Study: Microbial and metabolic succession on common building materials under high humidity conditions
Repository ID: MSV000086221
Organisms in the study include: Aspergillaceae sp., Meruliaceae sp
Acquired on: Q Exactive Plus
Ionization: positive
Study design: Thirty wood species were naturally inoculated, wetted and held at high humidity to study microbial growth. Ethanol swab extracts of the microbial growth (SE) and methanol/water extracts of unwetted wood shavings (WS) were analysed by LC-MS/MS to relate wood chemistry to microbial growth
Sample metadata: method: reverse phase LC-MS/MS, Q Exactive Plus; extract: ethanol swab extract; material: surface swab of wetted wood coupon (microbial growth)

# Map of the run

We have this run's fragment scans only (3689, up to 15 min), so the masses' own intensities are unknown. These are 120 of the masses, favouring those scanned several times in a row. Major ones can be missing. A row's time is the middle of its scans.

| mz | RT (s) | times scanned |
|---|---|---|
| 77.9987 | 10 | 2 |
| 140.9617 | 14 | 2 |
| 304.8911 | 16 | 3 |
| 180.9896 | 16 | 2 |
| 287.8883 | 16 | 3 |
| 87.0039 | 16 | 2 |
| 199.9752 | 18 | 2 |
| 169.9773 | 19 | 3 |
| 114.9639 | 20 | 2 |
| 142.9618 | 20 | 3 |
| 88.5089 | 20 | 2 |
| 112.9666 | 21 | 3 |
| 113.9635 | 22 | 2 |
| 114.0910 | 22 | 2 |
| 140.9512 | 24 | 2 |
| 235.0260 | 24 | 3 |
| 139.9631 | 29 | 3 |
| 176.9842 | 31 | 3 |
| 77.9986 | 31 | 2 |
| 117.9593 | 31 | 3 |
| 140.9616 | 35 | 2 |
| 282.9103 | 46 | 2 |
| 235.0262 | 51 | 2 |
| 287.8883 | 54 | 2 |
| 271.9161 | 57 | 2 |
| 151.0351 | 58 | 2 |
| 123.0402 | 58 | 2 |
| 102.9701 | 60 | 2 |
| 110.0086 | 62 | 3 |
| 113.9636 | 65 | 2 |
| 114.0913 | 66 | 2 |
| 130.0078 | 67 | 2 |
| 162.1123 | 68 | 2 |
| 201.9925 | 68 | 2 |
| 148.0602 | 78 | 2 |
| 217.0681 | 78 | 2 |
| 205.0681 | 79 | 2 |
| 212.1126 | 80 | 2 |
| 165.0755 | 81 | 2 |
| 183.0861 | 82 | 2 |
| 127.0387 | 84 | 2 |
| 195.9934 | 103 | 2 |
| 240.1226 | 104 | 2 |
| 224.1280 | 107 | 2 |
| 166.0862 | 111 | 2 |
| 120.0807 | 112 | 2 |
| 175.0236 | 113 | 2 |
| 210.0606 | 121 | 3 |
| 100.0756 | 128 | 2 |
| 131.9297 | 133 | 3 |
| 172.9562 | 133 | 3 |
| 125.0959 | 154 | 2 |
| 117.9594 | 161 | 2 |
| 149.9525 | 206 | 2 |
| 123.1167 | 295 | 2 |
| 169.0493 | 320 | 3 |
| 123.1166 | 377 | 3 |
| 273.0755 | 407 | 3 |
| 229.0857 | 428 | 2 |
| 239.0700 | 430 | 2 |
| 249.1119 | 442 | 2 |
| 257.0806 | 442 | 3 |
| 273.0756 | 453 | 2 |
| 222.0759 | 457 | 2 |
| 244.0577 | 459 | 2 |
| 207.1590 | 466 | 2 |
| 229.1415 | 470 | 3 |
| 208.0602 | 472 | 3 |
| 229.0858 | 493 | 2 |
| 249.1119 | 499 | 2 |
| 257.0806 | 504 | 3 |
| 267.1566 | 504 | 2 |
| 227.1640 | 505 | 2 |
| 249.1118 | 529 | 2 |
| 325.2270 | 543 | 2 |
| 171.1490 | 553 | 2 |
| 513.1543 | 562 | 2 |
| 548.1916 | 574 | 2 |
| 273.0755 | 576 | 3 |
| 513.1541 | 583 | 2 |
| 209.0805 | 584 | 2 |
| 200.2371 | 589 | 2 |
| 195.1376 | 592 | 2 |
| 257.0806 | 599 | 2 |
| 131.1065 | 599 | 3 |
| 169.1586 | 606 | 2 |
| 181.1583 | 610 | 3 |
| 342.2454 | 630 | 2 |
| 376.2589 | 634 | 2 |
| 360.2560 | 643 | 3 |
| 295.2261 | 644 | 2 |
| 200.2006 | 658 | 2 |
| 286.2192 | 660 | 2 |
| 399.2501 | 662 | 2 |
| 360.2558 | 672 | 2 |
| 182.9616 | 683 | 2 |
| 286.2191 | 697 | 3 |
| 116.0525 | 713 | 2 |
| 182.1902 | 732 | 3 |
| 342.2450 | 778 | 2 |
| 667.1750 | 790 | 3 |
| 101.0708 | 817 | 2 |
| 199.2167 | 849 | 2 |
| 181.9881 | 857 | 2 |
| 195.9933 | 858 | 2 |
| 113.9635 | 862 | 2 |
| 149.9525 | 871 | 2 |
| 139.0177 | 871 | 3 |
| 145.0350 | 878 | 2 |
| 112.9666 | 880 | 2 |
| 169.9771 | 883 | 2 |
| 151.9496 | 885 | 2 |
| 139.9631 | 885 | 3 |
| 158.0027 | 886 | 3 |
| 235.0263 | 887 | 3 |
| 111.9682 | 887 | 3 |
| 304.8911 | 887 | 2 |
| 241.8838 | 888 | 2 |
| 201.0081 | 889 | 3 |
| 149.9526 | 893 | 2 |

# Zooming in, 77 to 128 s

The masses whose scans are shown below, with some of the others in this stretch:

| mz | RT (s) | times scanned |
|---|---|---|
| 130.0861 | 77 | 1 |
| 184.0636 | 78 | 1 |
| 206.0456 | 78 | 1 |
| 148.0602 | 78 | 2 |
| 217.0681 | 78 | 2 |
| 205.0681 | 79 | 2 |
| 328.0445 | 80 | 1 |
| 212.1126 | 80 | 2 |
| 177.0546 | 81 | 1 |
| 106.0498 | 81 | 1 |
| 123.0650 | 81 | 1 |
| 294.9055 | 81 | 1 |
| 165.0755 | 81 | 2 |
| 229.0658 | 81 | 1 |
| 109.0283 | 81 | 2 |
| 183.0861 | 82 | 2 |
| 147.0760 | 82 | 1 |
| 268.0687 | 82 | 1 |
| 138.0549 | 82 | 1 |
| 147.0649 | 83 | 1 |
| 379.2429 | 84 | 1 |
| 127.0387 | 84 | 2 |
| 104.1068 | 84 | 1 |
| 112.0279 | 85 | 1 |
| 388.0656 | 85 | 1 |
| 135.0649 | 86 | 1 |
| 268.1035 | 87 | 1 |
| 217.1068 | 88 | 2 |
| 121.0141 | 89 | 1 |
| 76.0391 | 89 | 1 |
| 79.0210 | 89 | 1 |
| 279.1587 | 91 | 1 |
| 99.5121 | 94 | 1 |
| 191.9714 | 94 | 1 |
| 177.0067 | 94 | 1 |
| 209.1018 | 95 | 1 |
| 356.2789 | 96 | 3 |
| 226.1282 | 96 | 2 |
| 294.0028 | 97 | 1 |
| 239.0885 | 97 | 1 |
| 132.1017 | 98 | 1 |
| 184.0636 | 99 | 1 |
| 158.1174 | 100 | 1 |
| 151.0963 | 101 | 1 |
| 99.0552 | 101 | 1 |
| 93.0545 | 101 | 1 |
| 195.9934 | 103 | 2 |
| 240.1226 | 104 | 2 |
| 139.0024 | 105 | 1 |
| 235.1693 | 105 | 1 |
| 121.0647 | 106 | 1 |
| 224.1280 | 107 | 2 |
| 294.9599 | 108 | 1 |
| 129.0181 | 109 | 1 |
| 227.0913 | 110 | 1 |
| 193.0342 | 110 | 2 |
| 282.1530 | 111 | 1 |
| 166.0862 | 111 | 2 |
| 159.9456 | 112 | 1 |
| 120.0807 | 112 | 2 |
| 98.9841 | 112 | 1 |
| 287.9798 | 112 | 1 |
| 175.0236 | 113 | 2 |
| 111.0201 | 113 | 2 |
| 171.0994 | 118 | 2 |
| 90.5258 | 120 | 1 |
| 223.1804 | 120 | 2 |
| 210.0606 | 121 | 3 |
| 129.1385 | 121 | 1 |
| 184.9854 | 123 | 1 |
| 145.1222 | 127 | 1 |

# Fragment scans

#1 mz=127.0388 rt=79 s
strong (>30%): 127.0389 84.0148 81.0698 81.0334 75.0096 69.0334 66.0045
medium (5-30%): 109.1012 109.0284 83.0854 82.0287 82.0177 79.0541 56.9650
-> Composition C6H7O3+; not identified further. May be an in-source fragment. Some main peaks are unassigned, so the spectrum may be mixed.

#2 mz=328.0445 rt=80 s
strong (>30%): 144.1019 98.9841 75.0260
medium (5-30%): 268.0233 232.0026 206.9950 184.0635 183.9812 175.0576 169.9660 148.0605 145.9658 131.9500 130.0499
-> Losses from the precursor: C2H4O2 to 268.0233. Low-mass fragments fit 144.1019 C7H14NO2+, 130.0499 C5H8NO3+.

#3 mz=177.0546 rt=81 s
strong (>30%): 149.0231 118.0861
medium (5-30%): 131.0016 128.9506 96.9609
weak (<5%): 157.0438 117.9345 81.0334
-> Best ion formula, uncertain: C10H9O3+. Some main peaks are unassigned, so the spectrum may be mixed.

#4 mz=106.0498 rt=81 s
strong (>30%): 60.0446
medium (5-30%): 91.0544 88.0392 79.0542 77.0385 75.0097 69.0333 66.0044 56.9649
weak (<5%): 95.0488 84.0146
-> [M+H]+ of C3H7NO3; best candidate, uncertain: SERINE, NC(CO)C(=O)O. The call may need more than this one scan.
Fragment ions:
60.0446: C2H6NO+ (CH2O2 lost)
88.0392: C3H6NO2+ (H2O lost)
Ranked candidates for C3H7NO3 [M+H]+:
0.61 SERINE, NC(CO)C(=O)O
0.39 other

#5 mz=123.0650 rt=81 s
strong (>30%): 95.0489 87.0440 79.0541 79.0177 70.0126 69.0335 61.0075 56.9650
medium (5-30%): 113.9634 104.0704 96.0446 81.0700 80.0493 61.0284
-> Losses from the precursor: 2 H2O to 87.0440, 3 H2O to 69.0335. Low-mass fragments fit 80.0493 C5H6N+, 61.0284 C2H5O2+.

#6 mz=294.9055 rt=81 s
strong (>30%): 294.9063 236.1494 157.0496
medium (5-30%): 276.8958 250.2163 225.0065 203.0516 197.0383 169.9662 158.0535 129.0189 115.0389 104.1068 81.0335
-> Losses from the precursor: H2O to 276.8958. Low-mass fragments fit 81.0335 C5H5O+.

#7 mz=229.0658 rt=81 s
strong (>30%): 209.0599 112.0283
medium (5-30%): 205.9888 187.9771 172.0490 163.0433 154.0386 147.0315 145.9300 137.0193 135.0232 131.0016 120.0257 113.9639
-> Losses from the precursor: HF to 209.0599.

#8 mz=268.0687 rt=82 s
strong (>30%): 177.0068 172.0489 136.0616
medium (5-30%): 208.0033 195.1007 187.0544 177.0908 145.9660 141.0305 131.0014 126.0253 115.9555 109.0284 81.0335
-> Low-mass fragments fit 136.0616 C5H6N5+, 109.0284 C6H5O2+, 81.0335 C5H5O+.

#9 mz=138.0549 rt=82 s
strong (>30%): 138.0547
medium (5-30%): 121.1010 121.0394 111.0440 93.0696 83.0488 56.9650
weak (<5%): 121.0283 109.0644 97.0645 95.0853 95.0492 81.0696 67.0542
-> Composition C7H8NO2+; not identified further.

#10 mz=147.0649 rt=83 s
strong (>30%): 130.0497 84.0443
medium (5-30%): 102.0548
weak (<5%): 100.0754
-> Best ion formula, uncertain: C6H11O4+. A better scan would help confirm this. Some main peaks are unassigned, so the spectrum may be mixed.

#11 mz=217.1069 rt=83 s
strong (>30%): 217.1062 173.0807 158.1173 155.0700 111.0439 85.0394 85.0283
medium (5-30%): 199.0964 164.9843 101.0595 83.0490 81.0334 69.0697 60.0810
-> [M+H]+ of C10H16O5; best candidate, uncertain: Lactone G (AA-DEG), O=C1CCCCC(=O)OCCOCCO1. A better scan would help confirm this.
Fragment ions:
69.0697: C5H9+
81.0334: C5H5O+
83.0490: C5H7O+
85.0283: C4H5O2+
101.0595: C5H9O2+
111.0439: C6H7O2+
155.0700: C8H11O3+ (C2H6O2 lost)
173.0807: C8H13O4+ (C2H4O lost)
199.0964: C10H15O4+ (H2O lost)
217.1062: C10H17O5+ precursor
Ranked candidates for C10H16O5 [M+H]+:
0.58 Lactone G (AA-DEG), O=C1CCCCC(=O)OCCOCCO1
0.42 other

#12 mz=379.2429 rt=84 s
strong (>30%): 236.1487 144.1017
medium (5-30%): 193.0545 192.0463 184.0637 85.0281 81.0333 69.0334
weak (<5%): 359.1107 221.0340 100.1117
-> Low-mass fragments fit 144.1017 C7H14NO2+, 85.0281 C4H5O2+, 81.0333 C5H5O+, 69.0334 C4H5O+. Ranked ion formulas (unconfirmed): C17H35N2O7+ 0.09.

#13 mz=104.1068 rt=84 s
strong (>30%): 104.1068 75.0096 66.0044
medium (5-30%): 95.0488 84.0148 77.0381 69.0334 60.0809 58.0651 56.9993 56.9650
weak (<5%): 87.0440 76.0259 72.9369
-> Best ion formula, uncertain: C5H14NO+. Some main peaks are unassigned, so the spectrum may be mixed.

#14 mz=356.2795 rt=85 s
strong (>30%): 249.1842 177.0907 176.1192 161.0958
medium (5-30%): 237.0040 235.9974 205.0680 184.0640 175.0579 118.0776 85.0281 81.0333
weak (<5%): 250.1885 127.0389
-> [M+NH4]+ of C20H34O4; best candidate, uncertain: 1,4-bis(2-tert-butylperoxypropan-2-yl)benzene, CC(C)(C)OOC(C)(C)c1ccc(C(C)(C)OOC(C)(C)C)cc1.
Fragment ions:
81.0333: C5H5O+
85.0281: C4H5O2+
118.0776: C9H10+•
127.0389: C6H7O3+
161.0958: C11H13O+
176.1192: C12H16O+•
177.0907: C11H13O2+
Ranked candidates for C20H34O4 [M+NH4]+:
0.54 1,4-bis(2-tert-butylperoxypropan-2-yl)benzene, CC(C)(C)OOC(C)(C)c1ccc(C(C)(C)OOC(C)(C)C)cc1
0.46 other

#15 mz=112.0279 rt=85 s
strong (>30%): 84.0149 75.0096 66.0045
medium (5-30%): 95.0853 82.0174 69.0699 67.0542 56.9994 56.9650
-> Not annotated.

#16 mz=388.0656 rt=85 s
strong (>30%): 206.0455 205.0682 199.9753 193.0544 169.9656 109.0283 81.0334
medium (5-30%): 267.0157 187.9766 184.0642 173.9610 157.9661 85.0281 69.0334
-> Low-mass fragments fit 109.0283 C6H5O2+, 85.0281 C4H5O2+, 81.0334 C5H5O+, 69.0334 C4H5O+.

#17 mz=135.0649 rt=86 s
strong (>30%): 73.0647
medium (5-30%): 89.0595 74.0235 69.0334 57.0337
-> C5H11O4+; most likely C5H10O4 as [M+H]+. No structure assigned.
Fragment ions:
57.0337: C3H5O+ (C2H6O3 lost)
69.0334: C4H5O+
73.0647: C4H9O+ (CH2O3 lost)
89.0595: C4H9O2+ (CH2O2 lost)

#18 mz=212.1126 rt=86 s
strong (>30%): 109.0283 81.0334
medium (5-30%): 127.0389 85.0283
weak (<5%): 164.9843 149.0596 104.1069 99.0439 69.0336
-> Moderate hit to Quebrachitol, C1(O)C(O)C(O)C(O)C(O)C1OC; C7H14O6 as [M+NH4]+. The formula is firmer than the structure. Class: Organooxygen compounds.
Fragment ions:
81.0334: C5H5O+
85.0283: C4H5O2+
99.0439: C5H7O2+
109.0283: C6H5O2+
127.0389: C6H7O3+

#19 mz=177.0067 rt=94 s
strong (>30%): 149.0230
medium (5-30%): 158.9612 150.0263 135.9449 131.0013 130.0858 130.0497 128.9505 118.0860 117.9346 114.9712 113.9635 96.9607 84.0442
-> Losses from the precursor: CH2O2 to 131.0013. Low-mass fragments fit 84.0442 C4H6NO+.

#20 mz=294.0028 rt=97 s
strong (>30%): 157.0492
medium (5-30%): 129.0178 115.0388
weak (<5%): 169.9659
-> Low-mass fragments fit 115.0388 C5H7O3+. Ranked ion formulas (unconfirmed): C7H10N3O6P2+ 0.09.

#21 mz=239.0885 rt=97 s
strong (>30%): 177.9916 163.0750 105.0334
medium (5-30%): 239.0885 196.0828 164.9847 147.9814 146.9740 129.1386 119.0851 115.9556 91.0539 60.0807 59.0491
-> Composition C10H16NaO5+; not identified further. Another ion of the same compound would help confirm this.
Fragment ions:
59.0491: C3H7O+
91.0539: C7H7+
105.0334: C7H5O+
119.0851: C9H11+
163.0750: C10H11O2+
239.0885: C10H16NaO5+ precursor

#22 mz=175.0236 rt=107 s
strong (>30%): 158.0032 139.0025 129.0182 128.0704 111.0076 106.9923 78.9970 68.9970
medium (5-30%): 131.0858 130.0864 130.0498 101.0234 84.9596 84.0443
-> Composition C6H7O6+; not identified further. Likely class: Carboxylic acids and derivatives.
Fragment ions:
68.9970: C3HO2+
101.0234: C4H5O3+ (C2H2O3 lost)
111.0076: C5H3O3+ (CH2O2 + H2O lost)
129.0182: C5H5O4+ (CH2O2 lost)
Ranked candidates:
0.29 Citric acid, O=C(O)CC(O)(CC(=O)O)C(=O)O as [M+H-H2O]+
0.17 3,4-dihydroxyhexa-2,4-dienedioic acid, O=C(O)C=C(O)C(O)=CC(=O)O as [M+H]+
0.15 Aconitic acid, O=C(O)C=C(CC(=O)O)C(=O)O as [M+H]+
0.39 other

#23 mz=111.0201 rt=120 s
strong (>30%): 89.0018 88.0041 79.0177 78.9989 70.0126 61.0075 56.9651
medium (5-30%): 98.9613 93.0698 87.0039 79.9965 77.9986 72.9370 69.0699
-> Not annotated.

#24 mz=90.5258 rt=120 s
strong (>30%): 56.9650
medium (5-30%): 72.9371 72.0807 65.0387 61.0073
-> No confident match or formula.

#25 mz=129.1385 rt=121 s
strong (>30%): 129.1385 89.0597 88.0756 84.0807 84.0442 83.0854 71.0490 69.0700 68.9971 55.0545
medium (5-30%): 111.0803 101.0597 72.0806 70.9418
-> C7H17N2+; most likely C7H16N2 as [M+H]+. No structure assigned.

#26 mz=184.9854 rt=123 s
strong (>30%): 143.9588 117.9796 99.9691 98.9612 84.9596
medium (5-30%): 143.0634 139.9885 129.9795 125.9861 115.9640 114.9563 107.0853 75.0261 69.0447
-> Likely inorganic or metal-containing ion.

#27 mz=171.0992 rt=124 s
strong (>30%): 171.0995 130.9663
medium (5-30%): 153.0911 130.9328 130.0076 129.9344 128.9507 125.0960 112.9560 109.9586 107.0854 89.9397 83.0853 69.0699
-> Composition C7H16NaO3+; not identified further. Another ion of the same compound would help confirm this. Some main peaks are unassigned, so the spectrum may be mixed.

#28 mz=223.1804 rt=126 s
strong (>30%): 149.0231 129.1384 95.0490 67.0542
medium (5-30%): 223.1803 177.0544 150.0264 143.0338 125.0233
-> C13H23N2O+; most likely C13H22N2O as [M+H]+. No structure assigned.
Fragment ions:
67.0542: C5H7+
95.0490: C6H7O+
129.1384: C7H17N2+ (C6H6O lost)
223.1803: C13H23N2O+ precursor
Ranked candidates for C13H22N2O [M+H]+:
0.28 Nigragillin, CC=CC=CC(=O)N1CC(C)N(C)CC1C
0.10 1-(2,4,6-trimethylpiperazin-1-yl)hexa-2,4-dien-1-one, CC=CC=CC(=O)N1C(C)CN(C)CC1C
0.62 other

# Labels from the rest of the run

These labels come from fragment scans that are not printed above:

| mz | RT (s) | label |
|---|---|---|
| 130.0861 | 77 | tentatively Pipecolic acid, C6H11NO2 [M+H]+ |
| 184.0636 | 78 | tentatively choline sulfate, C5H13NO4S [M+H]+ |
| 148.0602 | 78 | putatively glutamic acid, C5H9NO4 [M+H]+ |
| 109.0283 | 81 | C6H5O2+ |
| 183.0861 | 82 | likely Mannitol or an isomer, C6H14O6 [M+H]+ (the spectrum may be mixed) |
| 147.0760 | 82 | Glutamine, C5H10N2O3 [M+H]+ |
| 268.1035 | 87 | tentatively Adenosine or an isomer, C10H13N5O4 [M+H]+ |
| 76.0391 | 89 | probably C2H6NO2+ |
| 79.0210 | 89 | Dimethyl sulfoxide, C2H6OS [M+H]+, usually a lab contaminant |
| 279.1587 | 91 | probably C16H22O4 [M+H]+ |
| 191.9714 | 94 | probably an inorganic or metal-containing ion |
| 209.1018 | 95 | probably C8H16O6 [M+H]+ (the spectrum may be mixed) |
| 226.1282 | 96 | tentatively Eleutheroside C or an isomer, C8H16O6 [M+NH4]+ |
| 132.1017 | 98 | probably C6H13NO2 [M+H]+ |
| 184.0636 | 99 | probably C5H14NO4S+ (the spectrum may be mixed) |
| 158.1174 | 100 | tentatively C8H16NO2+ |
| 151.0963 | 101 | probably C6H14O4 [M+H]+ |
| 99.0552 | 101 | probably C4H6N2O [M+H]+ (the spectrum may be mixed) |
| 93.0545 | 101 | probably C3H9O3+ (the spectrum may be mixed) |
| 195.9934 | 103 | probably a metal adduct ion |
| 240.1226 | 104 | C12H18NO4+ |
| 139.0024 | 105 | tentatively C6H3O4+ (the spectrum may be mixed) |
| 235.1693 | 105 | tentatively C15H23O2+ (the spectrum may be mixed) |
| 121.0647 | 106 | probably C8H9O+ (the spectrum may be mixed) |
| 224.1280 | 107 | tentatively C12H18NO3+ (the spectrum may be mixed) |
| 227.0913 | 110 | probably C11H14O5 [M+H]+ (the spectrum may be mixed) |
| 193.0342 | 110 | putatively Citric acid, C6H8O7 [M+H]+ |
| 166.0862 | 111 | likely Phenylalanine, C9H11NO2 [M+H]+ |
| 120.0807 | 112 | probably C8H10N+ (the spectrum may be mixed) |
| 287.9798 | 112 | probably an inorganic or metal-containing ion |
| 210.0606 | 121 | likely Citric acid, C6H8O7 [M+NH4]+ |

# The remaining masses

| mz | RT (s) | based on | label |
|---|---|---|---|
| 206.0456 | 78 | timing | probably [M+Na]+ of the molecule that gives 184.0636 (tentatively choline sulfate) |
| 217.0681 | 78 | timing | probably [M+Na]+ of the molecule that gives 212.1126 (tentatively Quebrachitol or an isomer) |
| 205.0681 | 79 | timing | probably [M+Na]+ of the molecule that gives 183.0861 (likely Mannitol or an isomer) |
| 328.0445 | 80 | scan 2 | unknown |
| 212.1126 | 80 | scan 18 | tentatively Quebrachitol or an isomer, C7H14O6 [M+NH4]+ |
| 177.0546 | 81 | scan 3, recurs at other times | tentatively C10H9O3+ (the spectrum may be mixed) (perhaps background, or a peak's tail) |
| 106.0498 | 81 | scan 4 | tentatively SERINE, C3H7NO3 [M+H]+ |
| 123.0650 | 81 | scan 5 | unknown |
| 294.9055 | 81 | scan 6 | unknown |
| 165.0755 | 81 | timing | probably [M+H-H2O]+ of the molecule that gives 183.0861 (likely Mannitol or an isomer) |
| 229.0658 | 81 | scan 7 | unknown |
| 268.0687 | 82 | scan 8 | unknown |
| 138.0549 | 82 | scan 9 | probably C7H8NO2+ |
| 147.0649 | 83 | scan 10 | tentatively C6H11O4+ (the spectrum may be mixed) |
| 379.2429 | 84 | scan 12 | unknown |
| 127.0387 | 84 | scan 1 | probably C6H7O3+ (the spectrum may be mixed) |
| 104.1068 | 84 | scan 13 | tentatively C5H14NO+ (the spectrum may be mixed) |
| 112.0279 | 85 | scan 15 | unknown |
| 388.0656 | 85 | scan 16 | unknown |
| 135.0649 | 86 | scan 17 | probably C5H10O4 [M+H]+ |
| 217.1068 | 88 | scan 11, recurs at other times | tentatively Lactone G (AA-DEG), C10H16O5 [M+H]+, usually a lab contaminant (perhaps background, or a peak's tail) |
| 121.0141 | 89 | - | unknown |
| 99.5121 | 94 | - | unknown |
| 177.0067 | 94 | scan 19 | unknown |
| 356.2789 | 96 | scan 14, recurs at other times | tentatively 1,4-bis(2-tert-butylperoxypropan-2-yl)benzene, C20H34O4 [M+NH4]+, usually a lab contaminant (perhaps background, or a peak's tail) |
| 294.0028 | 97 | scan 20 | unknown |
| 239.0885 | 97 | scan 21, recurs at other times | probably C10H16NaO5+ (perhaps background, or a peak's tail) |
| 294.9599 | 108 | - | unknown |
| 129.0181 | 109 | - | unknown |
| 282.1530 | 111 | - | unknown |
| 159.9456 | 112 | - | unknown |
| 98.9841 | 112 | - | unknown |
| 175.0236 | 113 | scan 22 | C6H7O6+ |
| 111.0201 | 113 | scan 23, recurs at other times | unknown (perhaps background, or a peak's tail) |
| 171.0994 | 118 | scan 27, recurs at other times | probably C7H16NaO3+ (the spectrum may be mixed) (perhaps background, or a peak's tail) |
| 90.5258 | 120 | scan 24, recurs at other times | unknown (perhaps background, or a peak's tail) |
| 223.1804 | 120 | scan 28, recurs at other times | probably C13H22N2O [M+H]+ (perhaps background, or a peak's tail) |
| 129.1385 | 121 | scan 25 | probably C7H16N2 [M+H]+ |
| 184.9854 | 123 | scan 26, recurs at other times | probably an inorganic or metal-containing ion (perhaps background, or a peak's tail) |
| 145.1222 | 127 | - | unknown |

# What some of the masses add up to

- At 78 s, 2 masses probably come from one molecule, tentatively choline sulfate (C5H13NO4S): 184.0636 [M+H]+ and 206.0456 [M+Na]+.
- At 80 s, 2 masses probably come from one molecule, tentatively Quebrachitol or an isomer (C7H14O6): 212.1126 [M+NH4]+ and 217.0681 [M+Na]+.
- At 82 s, 3 masses probably come from one molecule, likely Mannitol or an isomer (C6H14O6): 183.0861 [M+H]+, 205.0681 [M+Na]+ and 165.0755 [M+H-H2O]+.